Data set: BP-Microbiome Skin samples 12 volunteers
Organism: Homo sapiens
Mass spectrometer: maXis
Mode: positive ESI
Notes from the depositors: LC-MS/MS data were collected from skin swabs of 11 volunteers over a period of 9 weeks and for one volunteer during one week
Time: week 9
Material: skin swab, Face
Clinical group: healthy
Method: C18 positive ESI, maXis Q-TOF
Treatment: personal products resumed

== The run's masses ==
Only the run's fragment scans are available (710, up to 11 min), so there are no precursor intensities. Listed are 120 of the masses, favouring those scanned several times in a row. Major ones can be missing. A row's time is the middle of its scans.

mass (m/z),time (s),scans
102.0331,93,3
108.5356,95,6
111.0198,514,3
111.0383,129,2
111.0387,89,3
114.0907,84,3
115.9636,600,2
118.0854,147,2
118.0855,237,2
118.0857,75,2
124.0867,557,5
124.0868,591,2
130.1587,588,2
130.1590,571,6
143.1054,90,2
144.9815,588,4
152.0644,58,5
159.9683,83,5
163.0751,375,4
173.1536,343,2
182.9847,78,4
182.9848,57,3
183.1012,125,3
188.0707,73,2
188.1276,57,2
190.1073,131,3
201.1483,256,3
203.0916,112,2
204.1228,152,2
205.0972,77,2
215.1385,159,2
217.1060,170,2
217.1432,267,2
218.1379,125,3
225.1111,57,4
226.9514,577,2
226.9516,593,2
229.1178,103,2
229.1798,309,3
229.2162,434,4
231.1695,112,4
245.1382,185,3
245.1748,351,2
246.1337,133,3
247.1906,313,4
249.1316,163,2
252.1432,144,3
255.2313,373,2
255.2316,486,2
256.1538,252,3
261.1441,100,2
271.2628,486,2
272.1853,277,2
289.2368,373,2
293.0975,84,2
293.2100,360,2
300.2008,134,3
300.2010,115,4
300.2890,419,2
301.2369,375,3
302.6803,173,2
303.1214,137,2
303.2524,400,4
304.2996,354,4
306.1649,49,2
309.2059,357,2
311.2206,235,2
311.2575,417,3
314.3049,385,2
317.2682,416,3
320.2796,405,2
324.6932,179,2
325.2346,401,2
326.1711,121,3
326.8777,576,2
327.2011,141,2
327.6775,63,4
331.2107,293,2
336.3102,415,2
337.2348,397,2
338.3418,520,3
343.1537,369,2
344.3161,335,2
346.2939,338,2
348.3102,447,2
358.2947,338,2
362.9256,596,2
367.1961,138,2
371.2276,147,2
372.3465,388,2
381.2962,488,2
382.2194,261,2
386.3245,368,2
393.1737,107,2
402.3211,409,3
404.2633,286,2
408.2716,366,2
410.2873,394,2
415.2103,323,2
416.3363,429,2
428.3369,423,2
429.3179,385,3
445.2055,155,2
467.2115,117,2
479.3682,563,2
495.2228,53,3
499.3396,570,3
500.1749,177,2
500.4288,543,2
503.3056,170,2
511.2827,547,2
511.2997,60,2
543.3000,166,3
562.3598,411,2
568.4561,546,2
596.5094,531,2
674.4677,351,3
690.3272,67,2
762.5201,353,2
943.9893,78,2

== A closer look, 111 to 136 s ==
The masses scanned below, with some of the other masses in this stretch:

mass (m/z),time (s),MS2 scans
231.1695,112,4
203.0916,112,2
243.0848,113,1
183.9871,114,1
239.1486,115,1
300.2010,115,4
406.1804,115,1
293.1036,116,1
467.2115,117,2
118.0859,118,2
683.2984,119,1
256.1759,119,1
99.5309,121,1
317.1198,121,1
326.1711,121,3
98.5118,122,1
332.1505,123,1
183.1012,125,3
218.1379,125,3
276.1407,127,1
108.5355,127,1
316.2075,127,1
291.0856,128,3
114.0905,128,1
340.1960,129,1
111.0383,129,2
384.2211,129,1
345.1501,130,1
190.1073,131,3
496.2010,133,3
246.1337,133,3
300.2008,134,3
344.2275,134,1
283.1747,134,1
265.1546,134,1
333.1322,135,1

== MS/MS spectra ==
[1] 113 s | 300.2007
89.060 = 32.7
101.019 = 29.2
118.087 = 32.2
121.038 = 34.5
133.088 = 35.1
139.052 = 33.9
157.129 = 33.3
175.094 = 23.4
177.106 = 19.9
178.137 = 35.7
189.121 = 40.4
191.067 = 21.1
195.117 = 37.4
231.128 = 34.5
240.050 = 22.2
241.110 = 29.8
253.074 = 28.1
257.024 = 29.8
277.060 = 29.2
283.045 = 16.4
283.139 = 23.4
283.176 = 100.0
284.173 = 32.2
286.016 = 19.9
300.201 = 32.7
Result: Ion formula C12H30NO7+; adduct and structure open. A better scan would help confirm this. Much of the strong signal is not assigned to this ion.

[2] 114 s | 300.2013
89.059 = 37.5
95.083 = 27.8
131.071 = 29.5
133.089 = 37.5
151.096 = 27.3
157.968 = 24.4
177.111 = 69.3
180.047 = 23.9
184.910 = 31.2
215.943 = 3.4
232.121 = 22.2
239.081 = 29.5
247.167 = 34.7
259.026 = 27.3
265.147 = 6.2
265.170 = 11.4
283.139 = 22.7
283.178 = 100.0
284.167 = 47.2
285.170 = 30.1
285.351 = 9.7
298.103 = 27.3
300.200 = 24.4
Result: Ion formula C12H30NO7+; adduct and structure open. A better scan would help confirm this. Much of the strong signal is not assigned to this ion.

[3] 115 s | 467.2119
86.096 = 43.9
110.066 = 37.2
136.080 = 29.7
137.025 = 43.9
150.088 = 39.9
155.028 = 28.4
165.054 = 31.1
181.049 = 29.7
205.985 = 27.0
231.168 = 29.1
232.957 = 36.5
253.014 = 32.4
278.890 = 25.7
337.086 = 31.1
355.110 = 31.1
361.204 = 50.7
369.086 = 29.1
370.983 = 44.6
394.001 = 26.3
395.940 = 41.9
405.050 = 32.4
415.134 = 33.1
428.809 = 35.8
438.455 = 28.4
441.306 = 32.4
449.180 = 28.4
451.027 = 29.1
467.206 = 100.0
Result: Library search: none. No confident formula. Fragments with one fitting formula: 86.096 C5H12N+. Possible markers: 86.096 (leucine or isoleucine immonium).

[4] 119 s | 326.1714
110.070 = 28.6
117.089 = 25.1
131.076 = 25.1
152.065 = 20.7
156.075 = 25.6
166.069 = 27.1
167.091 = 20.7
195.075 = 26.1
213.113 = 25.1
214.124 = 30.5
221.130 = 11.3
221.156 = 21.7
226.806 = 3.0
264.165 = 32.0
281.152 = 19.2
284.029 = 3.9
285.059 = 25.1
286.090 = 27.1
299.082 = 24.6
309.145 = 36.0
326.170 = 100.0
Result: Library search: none. Ranked ion formulas (unconfirmed): C15H24N3O5+ 0.62. If right, neutral C15H23N3O5, [M+H]+. If C15H24N3O5+: peaks explained: 309.145 C15H21N2O5+, 221.130 C12H17N2O2+, 214.124 C14H16NO+, 213.113 C11H17O4+, 195.075 C9H11N2O3+, 167.091 C6H15O5+, 166.069 C5H12NO5+, 152.065 C3H10N3O4+, 110.070 C5H8N3+. Losses from the precursor: NH3 to 309.145.

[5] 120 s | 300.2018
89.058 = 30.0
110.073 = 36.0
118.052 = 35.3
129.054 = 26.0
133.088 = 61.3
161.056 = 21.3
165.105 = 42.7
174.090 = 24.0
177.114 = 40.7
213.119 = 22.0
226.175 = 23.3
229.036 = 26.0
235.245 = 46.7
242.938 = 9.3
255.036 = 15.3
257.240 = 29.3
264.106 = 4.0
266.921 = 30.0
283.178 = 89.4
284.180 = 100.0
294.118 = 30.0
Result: Ion formula C12H30NO7+; adduct and structure open. A better scan would help confirm this. Much of the strong signal is not assigned to this ion.

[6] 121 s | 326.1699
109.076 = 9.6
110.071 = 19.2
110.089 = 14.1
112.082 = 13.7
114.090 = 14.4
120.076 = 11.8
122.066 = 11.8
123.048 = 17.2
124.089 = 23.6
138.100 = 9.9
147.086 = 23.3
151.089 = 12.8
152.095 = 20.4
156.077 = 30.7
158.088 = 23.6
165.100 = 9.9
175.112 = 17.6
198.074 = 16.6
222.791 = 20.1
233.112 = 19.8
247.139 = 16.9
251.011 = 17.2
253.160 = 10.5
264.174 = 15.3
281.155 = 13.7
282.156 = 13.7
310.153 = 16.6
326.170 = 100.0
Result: Tentative composition C15H24N3O5+. A better scan would help confirm this.

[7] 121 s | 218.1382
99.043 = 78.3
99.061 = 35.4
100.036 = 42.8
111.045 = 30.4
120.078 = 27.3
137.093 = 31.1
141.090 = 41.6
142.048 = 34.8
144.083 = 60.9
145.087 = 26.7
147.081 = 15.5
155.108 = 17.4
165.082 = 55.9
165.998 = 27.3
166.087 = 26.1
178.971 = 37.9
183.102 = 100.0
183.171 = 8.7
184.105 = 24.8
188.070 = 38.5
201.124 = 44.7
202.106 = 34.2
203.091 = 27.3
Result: Tentative composition C10H20NO4+.

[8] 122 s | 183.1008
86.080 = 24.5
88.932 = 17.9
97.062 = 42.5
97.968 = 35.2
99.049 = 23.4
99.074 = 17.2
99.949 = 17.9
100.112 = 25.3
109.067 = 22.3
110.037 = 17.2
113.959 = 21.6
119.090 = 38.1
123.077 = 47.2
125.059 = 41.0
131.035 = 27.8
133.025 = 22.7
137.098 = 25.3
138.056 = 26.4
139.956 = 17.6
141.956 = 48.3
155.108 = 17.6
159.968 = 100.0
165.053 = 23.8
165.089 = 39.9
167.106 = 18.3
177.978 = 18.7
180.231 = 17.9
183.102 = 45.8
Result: Ion formula C10H15O3+; adduct and structure open. A better scan would help confirm this. Much of the strong signal is not assigned to this ion.

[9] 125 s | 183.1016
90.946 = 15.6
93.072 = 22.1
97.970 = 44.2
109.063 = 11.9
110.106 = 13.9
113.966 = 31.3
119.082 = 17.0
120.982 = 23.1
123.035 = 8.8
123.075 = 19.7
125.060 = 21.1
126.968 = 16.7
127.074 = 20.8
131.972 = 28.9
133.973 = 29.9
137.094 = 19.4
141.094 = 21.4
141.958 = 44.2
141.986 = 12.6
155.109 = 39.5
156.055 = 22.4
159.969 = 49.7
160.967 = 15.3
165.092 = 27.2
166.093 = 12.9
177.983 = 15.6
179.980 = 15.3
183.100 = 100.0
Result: Tentative composition C10H15O3+. Much of the strong signal is not assigned to this ion.

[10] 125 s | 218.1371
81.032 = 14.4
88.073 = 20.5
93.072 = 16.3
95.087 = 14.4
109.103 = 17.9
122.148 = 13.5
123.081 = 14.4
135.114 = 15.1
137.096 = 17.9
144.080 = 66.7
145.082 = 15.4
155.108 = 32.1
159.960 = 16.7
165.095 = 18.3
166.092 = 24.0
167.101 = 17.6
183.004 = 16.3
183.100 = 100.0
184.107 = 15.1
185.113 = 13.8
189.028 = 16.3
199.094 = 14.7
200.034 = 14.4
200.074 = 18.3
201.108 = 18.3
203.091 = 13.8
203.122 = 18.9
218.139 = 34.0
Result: Ion formula C10H20NO4+; adduct and structure open. A better scan would help confirm this. Much of the strong signal is not assigned to this ion.

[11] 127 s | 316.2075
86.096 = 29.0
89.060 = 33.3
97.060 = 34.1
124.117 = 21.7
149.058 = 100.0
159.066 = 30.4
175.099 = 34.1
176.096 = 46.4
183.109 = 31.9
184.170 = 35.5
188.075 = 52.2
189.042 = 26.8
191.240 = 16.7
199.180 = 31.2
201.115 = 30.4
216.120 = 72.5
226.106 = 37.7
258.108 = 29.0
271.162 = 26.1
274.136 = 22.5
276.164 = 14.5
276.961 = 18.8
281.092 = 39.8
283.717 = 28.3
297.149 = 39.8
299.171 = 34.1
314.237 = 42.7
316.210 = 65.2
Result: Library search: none. No confident formula. Fragments with one fitting formula: 89.060 C4H9O2+, 86.096 C5H12N+. Possible markers: 89.060 (polyethylene glycol unit), 86.096 (leucine or isoleucine immonium).

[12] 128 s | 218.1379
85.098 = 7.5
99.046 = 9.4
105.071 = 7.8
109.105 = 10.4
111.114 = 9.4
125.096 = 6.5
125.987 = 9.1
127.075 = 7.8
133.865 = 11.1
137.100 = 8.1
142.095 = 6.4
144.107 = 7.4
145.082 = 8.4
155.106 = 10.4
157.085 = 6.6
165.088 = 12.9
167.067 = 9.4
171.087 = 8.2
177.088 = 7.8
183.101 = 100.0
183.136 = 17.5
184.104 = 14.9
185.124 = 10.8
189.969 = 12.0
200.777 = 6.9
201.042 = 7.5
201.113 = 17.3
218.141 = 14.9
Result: Ion formula C10H20NO4+; adduct and structure open. Estimated probability 0.93.
Annotated peaks: 105.071 C8H9+ | 125.096 C8H13O+ loss of C2H7NO3 | 127.075 C7H11O2+ loss of C3H9NO2 | 155.106 C9H15O2+ loss of CH5NO2 | 157.085 C8H13O3+ loss of C2H7NO | 183.101 C10H15O3+ loss of H2O + NH3 | 201.113 C10H17O4+ loss of NH3 | 218.141 precursor

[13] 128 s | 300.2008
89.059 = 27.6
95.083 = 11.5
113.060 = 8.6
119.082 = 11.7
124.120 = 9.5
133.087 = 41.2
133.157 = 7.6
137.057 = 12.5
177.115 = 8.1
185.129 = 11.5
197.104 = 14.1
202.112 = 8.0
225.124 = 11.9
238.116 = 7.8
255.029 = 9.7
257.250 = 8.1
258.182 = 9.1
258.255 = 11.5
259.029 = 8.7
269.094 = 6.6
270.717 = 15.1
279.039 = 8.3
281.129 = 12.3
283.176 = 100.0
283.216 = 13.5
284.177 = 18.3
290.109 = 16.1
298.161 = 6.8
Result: Likely Hexaethylene glycol, OCCOCCOCCOCCOCCOCCO (C12H26O7, [M+NH4]+). Estimated probability 0.87. Class: Organooxygen compounds. A better scan would help confirm this.
Annotated peaks: 89.059 C4H9O2+ (piece *CCOCCO) | 113.060 C6H9O2+ | 133.087 C6H13O3+ (piece *CCOCCOCCO) | 283.176 C12H27O7+ loss of NH3
Ranked candidates for C12H26O7 [M+NH4]+: Hexaethylene glycol, OCCOCCOCCOCCOCCOCCO, p=0.87 | not listed, p=0.13

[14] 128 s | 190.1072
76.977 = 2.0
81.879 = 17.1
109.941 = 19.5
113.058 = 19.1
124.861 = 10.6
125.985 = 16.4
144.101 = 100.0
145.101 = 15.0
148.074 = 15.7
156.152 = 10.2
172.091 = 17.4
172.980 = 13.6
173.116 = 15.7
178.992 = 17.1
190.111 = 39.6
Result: Tentative composition C8H16NO4+.

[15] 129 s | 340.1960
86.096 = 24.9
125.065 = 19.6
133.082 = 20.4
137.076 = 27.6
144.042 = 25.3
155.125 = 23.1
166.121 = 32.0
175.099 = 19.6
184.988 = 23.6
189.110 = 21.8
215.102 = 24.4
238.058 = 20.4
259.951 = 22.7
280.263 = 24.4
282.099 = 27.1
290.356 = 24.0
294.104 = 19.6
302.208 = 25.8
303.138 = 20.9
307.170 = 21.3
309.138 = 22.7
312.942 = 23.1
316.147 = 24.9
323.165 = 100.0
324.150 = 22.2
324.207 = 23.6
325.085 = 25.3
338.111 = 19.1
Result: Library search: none. No confident formula. Fragments with one fitting formula: 86.096 C5H12N+. Possible markers: 86.096 (leucine or isoleucine immonium).

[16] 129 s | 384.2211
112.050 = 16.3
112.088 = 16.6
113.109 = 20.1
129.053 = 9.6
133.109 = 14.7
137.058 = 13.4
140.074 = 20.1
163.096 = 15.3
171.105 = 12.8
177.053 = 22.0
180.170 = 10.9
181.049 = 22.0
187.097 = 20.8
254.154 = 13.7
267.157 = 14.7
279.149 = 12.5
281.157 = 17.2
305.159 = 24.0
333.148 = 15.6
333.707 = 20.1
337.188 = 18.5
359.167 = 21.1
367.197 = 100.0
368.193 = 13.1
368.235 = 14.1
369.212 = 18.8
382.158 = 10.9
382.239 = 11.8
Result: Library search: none. Ranked ion formulas (unconfirmed): C20H34NO4S+ 0.63; C16H34NO9+ 0.34. If C20H34NO4S+: assigned product ions: 367.197 C20H31O4S+, 305.159 C18H25O2S+, 281.157 C16H25O2S+, 267.157 C15H23O4+, 254.154 C17H20NO+, 187.097 C9H15O4+, 181.049 C9H9O4+, 177.053 C10H9O3+, 163.096 C7H15O4+, 129.053 C6H9O3+.

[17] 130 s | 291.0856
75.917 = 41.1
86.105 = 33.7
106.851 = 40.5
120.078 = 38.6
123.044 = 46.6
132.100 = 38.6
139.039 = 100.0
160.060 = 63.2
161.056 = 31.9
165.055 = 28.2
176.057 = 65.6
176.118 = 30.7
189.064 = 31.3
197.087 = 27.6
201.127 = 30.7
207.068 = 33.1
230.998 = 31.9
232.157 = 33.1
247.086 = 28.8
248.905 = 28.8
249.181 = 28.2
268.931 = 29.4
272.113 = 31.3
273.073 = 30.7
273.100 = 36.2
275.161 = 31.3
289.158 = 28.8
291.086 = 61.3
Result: Tentative composition C15H15O6+. Much of the strong signal is not assigned to this ion.

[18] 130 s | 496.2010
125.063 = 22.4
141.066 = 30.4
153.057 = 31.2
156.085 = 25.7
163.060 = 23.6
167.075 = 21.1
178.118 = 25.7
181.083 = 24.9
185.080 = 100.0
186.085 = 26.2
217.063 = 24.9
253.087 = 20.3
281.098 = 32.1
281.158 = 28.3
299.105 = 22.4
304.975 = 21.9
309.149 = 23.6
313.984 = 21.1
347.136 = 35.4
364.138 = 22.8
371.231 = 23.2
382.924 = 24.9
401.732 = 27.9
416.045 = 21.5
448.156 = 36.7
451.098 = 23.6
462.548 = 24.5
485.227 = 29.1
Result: Ion formula C20H34NO13+; adduct and structure open. A better scan would help confirm this.

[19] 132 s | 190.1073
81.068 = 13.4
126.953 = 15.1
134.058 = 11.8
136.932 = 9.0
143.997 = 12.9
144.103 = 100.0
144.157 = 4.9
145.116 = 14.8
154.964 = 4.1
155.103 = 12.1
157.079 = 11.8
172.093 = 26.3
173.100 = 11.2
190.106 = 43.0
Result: Ion formula C8H16NO4+; adduct and structure open.

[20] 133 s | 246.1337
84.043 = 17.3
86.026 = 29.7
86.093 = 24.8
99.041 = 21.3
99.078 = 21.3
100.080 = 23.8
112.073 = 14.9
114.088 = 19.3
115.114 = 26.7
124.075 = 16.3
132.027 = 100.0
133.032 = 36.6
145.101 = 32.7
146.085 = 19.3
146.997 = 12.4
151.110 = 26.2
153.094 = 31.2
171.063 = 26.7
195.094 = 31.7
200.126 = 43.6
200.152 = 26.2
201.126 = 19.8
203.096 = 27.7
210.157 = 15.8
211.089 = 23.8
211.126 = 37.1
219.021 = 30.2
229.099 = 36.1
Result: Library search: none. No confident formula. Losses from the precursor: HCl to 210.157.

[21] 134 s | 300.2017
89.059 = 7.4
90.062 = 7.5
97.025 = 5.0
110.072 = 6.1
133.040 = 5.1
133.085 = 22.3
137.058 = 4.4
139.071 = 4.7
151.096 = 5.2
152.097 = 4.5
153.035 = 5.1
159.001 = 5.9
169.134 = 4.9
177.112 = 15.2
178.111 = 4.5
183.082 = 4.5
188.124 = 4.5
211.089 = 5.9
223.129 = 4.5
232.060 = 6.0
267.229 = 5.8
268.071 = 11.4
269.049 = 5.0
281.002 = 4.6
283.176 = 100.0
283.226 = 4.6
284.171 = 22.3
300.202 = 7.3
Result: Tentative composition C12H30NO7+. Another ion of the same compound would help confirm this. Estimated probability 0.80.
Annotated peaks: 89.059 C4H9O2+ | 133.085 C6H13O3+ | 151.096 C6H15O4+ | 283.176 C12H27O7+ loss of NH3 | 284.171 C11H26NO7+ loss of CH4 | 300.202 precursor

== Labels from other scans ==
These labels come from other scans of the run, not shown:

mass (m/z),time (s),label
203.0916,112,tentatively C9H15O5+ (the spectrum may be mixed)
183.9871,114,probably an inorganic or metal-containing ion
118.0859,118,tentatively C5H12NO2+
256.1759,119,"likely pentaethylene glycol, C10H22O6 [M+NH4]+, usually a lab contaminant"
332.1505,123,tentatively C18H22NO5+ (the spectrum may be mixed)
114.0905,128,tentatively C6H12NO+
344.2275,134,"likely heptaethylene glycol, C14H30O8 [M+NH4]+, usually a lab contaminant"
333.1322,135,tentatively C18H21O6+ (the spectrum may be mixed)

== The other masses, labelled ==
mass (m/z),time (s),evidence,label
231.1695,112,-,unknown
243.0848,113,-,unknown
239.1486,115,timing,"probably [M+H]+ of the molecule that gives 256.1759 (likely pentaethylene glycol), usually a lab contaminant"
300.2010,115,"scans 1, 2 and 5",probably C12H30NO7+ (the spectrum may be mixed)
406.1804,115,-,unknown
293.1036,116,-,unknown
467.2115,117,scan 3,unknown
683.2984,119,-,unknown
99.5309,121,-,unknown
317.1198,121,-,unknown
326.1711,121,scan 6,tentatively C15H24N3O5+
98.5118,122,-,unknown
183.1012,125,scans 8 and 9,probably C10H15O3+ (the spectrum may be mixed)
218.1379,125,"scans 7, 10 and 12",tentatively C10H20NO4+
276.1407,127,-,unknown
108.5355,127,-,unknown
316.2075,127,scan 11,unknown
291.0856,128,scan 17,tentatively C15H15O6+ (the spectrum may be mixed)
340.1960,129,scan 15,unknown
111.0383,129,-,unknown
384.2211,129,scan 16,unknown
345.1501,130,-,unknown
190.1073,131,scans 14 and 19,tentatively C8H16NO4+
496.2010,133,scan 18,probably C20H34NO13+
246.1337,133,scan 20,unknown
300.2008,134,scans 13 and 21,"likely Hexaethylene glycol, C12H26O7 [M+NH4]+, usually a lab contaminant"
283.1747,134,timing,"probably [M+H]+ of the molecule that gives 300.2008 (likely Hexaethylene glycol), usually a lab contaminant"
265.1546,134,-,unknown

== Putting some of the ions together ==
- At 119 s, 2 masses probably come from one molecule, likely pentaethylene glycol (C10H22O6), usually a lab contaminant: 256.1759 [M+NH4]+ and 239.1486 [M+H]+.
- At 134 s, 2 masses probably come from one molecule, likely Hexaethylene glycol (C12H26O7), usually a lab contaminant: 300.2008 [M+NH4]+ and 283.1747 [M+H]+.